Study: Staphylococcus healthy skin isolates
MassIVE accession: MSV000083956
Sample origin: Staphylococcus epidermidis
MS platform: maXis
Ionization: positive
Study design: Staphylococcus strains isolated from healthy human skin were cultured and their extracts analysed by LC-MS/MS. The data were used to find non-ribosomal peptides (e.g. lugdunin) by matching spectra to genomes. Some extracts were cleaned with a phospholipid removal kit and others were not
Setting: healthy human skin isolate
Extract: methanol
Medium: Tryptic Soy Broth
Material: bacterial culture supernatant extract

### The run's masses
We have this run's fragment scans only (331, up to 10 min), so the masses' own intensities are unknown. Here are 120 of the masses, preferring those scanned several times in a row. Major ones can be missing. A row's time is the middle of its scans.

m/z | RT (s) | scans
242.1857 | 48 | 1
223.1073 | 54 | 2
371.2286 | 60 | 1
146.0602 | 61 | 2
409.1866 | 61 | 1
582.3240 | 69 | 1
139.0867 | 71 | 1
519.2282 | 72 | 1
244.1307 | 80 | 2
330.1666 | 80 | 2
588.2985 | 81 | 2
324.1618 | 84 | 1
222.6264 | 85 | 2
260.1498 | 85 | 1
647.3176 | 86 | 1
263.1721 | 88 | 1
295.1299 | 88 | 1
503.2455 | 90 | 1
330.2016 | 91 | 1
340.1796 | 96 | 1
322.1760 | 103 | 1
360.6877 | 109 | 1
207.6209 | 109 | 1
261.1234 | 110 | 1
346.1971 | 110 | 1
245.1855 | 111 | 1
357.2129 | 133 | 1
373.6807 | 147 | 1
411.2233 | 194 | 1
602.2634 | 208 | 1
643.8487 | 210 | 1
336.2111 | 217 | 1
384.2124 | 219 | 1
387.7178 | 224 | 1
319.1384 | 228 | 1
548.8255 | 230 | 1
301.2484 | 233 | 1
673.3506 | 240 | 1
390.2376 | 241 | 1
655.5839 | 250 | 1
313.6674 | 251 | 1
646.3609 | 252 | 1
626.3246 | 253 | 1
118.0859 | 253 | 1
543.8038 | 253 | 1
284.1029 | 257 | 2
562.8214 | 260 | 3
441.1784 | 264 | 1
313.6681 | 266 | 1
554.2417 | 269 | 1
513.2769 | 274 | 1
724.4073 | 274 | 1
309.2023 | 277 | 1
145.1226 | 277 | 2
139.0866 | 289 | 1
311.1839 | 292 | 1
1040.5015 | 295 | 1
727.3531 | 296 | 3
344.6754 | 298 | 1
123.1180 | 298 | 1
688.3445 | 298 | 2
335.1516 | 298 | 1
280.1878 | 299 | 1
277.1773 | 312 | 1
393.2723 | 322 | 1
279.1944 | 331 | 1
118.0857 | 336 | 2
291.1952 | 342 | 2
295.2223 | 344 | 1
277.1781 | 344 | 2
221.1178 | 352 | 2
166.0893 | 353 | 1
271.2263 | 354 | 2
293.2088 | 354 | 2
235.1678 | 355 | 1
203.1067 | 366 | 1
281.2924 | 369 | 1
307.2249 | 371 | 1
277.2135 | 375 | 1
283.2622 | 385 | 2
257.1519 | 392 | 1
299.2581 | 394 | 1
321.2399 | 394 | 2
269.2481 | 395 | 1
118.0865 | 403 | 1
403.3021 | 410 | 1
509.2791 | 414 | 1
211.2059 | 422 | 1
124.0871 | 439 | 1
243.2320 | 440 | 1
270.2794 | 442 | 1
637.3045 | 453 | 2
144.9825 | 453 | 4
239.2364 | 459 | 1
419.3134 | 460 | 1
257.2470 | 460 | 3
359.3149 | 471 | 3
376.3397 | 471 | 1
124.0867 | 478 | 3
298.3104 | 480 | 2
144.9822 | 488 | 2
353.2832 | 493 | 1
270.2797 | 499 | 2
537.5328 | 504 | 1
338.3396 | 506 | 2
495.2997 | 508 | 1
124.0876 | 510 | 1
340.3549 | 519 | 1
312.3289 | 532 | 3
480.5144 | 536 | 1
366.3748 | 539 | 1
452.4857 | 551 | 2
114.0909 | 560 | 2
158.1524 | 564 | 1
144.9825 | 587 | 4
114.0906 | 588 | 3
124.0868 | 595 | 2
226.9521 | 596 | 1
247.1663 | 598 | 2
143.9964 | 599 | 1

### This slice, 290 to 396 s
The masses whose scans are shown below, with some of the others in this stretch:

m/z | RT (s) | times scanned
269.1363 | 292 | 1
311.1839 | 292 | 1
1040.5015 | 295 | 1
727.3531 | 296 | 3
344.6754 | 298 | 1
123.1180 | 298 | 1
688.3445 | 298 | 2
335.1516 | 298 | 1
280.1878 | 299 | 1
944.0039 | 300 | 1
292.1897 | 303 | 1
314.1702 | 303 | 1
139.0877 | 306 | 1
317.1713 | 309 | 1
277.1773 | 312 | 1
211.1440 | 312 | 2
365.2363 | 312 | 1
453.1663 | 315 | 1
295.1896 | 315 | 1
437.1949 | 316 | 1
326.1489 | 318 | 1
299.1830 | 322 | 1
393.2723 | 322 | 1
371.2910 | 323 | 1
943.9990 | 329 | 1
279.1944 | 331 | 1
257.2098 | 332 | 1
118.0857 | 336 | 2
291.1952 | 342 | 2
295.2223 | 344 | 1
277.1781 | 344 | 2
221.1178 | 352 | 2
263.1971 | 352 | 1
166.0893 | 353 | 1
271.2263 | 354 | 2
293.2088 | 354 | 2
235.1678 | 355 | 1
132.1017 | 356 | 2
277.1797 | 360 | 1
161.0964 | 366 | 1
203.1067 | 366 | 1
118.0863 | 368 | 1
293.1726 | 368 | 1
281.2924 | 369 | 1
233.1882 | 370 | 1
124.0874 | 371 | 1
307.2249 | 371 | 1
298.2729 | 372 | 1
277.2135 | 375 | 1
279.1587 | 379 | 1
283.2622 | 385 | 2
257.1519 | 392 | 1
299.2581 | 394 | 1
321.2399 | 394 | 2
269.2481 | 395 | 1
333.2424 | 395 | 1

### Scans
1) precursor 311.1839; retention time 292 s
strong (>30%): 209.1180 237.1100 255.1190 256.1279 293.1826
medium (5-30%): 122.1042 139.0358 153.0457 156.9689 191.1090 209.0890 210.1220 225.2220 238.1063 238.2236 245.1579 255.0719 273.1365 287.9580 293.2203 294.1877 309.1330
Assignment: Not annotated.

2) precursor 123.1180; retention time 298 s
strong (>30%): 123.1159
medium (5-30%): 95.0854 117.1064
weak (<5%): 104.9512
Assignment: The ion is C9H15+. A better scan would help confirm this.

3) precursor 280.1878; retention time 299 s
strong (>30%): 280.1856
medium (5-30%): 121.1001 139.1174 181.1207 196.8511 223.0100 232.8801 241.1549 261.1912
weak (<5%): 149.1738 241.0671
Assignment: The ion is C14H27NNaO3+. Another ion of the same compound would help confirm this.

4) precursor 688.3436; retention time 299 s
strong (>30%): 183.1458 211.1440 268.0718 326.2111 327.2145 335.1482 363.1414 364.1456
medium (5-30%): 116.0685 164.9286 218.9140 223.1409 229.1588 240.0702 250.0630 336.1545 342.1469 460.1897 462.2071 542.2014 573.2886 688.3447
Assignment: Best ion formula, uncertain: C36H46N7O7+. Estimated probability 0.51.
Annotated peaks:
- 211.1440: C11H19N2O2+
- 223.1409: C7H19N4O4+
- 229.1588: C16H21O+
- 268.0718: C14H10N3O3+
- 542.2014: C29H28N5O6+
- 688.3447: C36H46N7O7+ (precursor)

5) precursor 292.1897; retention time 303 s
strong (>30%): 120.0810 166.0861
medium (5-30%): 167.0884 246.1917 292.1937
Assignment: Likely formula C17H25NO3 ([M+H]+, ion C17H26NO3+). A better scan would help confirm this. Estimated probability 0.92.
Annotated peaks:
- 120.0810: C8H10N+
- 166.0861: C9H12NO2+
- 292.1937: C17H26NO3+ (precursor)
Ranked candidates for C17H25NO3 [M+H]+:
- Phe-C8:0, CCCCCCCC(=O)NC(Cc1ccccc1)C(=O)O, p=0.17
- something else, p=0.83

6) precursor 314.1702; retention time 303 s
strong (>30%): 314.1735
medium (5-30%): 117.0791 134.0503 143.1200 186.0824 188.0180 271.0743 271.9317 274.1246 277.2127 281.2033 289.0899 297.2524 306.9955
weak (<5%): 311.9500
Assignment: Comes out with scan 5, and together they fit one molecule, C17H25NO3, as [M+H]+ there and [M+Na]+ here. So this ion is probably C17H25NNaO3+.

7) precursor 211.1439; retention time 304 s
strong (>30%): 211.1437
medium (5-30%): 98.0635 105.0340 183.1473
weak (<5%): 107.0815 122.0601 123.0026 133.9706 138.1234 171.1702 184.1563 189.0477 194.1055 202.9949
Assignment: Best ion formula, uncertain: C11H19N2O2+. A better scan would help confirm this.

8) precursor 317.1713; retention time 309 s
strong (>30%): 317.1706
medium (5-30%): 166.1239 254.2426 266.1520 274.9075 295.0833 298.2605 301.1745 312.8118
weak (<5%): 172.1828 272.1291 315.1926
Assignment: Best ion formula, uncertain: C17H26NaO4+. Another ion of the same compound would help confirm this.

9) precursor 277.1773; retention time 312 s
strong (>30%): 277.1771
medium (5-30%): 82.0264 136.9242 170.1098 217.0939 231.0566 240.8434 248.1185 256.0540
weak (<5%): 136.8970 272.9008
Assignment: Best ion formula, uncertain: C15H26NaO3+. Another ion of the same compound would help confirm this.

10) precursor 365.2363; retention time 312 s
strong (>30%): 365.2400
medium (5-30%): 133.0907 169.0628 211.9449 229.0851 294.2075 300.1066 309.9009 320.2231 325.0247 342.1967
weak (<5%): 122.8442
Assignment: Best ion formula, uncertain: C18H34N2NaO4+. Another ion of the same compound would help confirm this.

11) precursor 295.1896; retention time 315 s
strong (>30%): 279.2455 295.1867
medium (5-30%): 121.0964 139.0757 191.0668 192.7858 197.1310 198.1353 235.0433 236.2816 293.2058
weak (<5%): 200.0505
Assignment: The ion is C17H27O4+. A better scan would help confirm this.

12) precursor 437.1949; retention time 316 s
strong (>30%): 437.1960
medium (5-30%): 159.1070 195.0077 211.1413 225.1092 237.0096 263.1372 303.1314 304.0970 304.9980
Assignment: Best ion formula, uncertain: C24H30NaO6+. Another ion of the same compound would help confirm this.

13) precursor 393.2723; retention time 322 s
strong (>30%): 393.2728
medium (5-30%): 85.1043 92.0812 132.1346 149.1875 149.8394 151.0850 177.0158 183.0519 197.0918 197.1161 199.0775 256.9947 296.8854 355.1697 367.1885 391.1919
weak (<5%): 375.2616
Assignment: Best ion formula, uncertain: C20H38N2NaO4+. Another ion of the same compound would help confirm this.

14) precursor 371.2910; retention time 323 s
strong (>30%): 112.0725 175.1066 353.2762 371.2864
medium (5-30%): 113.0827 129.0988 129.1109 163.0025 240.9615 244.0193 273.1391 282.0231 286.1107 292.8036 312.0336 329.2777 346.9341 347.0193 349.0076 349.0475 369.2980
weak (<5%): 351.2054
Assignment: Best ion formula, uncertain: C20H39N2O4+. A better scan would help confirm this. Estimated probability 0.81.
Annotated peaks:
- 175.1066: C7H15N2O3+
- 329.2777: C18H37N2O3+ (C2H2O lost)
- 353.2762: C20H37N2O3+ (H2O lost)
- 371.2864: C20H39N2O4+ (precursor)

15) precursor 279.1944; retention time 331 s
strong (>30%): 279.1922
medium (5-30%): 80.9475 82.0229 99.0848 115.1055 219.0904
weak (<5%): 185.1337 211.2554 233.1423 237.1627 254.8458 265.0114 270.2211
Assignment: Best ion formula, uncertain: C15H28NaO3+. Another ion of the same compound would help confirm this.

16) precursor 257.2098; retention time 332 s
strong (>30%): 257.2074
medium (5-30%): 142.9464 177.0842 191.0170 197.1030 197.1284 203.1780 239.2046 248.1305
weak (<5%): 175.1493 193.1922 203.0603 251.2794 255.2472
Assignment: Neutral losses: 3 H2O to 203.1780, CH2O2 + H2O to 193.1922.

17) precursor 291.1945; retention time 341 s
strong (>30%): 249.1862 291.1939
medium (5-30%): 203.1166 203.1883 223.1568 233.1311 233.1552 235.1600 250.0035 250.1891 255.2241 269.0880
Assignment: The ion is C18H27O3+. A better scan would help confirm this. Estimated probability 0.93.
Annotated peaks:
- 233.1552: C15H21O2+ (C3H6O lost)
- 249.1862: C16H25O2+ (C2H2O lost)
- 291.1939: C18H27O3+ (precursor)

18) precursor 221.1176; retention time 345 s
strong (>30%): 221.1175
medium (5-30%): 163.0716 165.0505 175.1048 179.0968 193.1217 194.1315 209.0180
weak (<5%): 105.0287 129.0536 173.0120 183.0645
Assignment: The ion is C13H17O3+. A better scan would help confirm this.

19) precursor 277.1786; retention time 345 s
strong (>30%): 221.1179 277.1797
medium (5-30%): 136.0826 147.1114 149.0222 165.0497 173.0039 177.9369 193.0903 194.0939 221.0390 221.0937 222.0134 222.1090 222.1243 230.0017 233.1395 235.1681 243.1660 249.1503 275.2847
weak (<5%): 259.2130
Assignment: Best ion formula, uncertain: C17H25O3+. A better scan would help confirm this.

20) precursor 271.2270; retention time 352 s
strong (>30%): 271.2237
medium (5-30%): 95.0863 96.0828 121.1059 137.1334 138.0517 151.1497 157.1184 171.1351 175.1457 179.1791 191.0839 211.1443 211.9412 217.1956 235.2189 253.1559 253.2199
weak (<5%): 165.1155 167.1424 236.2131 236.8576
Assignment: Best ion formula, uncertain: C16H31O3+. A better scan would help confirm this.

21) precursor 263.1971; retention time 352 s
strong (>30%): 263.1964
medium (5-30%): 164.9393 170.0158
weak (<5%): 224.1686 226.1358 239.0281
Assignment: Best ion formula, uncertain: C15H28NaO2+. Another ion of the same compound would help confirm this.

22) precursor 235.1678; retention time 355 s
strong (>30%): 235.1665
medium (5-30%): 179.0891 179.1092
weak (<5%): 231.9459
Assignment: The ion is C15H23O2+. A better scan would help confirm this.

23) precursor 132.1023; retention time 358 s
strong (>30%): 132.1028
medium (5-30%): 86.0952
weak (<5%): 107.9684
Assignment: Likely formula C6H13NO2 ([M+H]+, ion C6H14NO2+). Estimated probability 0.92. Class: Carboxylic acids and derivatives. A better scan would help confirm this.
Annotated peaks:
- 86.0952: C5H12N+ (CH2O2 lost)
- 132.1028: C6H14NO2+ (precursor)
Ranked candidates for C6H13NO2 [M+H]+:
- Isoleucine, CCC(C)C(N)C(=O)O, p=0.40
- Leucine, CC(C)CC(N)C(=O)O, p=0.11
- Norleucine, CCCCC(N)C(=O)O, p=0.04
- something else, p=0.45

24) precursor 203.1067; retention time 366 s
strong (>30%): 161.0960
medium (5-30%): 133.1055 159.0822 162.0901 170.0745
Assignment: Likely formula C13H14O2 ([M+H]+, ion C13H15O2+). Estimated probability 0.83.
Annotated peaks:
- 161.0960: C11H13O+ (C2H2O lost)

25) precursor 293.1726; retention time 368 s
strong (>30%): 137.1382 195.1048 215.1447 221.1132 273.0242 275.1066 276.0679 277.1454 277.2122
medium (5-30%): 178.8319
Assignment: Best ion formula, uncertain: C17H25O4+. A better scan would help confirm this.

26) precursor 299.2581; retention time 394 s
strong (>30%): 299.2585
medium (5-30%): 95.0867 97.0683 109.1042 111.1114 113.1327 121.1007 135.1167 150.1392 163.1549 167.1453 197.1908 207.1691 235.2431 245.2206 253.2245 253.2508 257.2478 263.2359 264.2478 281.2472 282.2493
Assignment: The ion is C18H35O3+. Estimated probability 0.99.
Annotated peaks:
- 95.0867: C7H11+
- 113.1327: C8H17+
- 121.1007: C9H13+
- 135.1167: C10H15+
- 197.1908: C13H25O+
- 235.2431: C17H31+ (CH2O2 + H2O lost)
- 253.2508: C17H33O+ (CH2O2 lost)
- 257.2478: C16H33O2+ (C2H2O lost)
- 263.2359: C18H31O+ (2 H2O lost)
- 281.2472: C18H33O2+ (H2O lost)
- 299.2585: C18H35O3+ (precursor)

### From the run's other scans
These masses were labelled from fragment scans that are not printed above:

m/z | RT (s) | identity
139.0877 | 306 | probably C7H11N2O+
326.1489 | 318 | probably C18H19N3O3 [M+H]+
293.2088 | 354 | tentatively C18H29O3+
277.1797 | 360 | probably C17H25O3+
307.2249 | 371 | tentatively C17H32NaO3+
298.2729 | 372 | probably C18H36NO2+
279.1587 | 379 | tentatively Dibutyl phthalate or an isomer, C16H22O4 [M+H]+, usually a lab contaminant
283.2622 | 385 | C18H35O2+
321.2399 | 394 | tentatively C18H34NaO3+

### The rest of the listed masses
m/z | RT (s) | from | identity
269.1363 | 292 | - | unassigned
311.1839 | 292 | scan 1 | unassigned
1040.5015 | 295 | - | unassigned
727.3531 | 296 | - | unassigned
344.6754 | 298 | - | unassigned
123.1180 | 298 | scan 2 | probably C9H15+
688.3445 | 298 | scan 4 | tentatively C36H46N7O7+
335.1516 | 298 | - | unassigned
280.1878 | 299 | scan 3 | probably C14H27NNaO3+
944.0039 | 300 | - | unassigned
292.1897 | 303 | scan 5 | probably C17H25NO3 [M+H]+
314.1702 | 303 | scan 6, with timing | probably [M+Na]+ of the molecule that gives 292.1897 (C17H25NO3)
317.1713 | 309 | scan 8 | tentatively C17H26NaO4+
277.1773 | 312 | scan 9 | tentatively C15H26NaO3+
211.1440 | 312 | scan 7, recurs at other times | tentatively C11H19N2O2+ (perhaps background, or a peak's tail)
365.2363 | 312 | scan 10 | tentatively C18H34N2NaO4+
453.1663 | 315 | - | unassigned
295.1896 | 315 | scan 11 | probably C17H27O4+
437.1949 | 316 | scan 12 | tentatively C24H30NaO6+
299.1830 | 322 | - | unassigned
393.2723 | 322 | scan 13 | tentatively C20H38N2NaO4+
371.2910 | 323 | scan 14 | tentatively C20H39N2O4+
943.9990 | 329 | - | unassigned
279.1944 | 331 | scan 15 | tentatively C15H28NaO3+
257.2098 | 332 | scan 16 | unassigned
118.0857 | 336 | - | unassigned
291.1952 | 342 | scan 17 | probably C18H27O3+
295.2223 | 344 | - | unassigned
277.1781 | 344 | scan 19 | tentatively C17H25O3+
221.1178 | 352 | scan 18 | probably C13H17O3+
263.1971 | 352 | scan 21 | tentatively C15H28NaO2+
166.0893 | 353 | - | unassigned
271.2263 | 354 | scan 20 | tentatively C16H31O3+
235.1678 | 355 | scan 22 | probably C15H23O2+
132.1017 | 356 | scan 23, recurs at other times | probably C6H13NO2 [M+H]+ (perhaps background, or a peak's tail)
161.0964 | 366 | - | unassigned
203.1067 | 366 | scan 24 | probably C13H14O2 [M+H]+
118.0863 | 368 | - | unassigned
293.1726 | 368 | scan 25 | tentatively C17H25O4+
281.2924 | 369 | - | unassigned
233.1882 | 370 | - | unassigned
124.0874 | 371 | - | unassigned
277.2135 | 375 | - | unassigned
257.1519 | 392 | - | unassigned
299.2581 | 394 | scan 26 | C18H35O3+
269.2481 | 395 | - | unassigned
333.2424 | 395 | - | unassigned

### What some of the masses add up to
- At 303 s, 2 masses probably come from one molecule, C17H25NO3: 292.1897 [M+H]+ and 314.1702 [M+Na]+.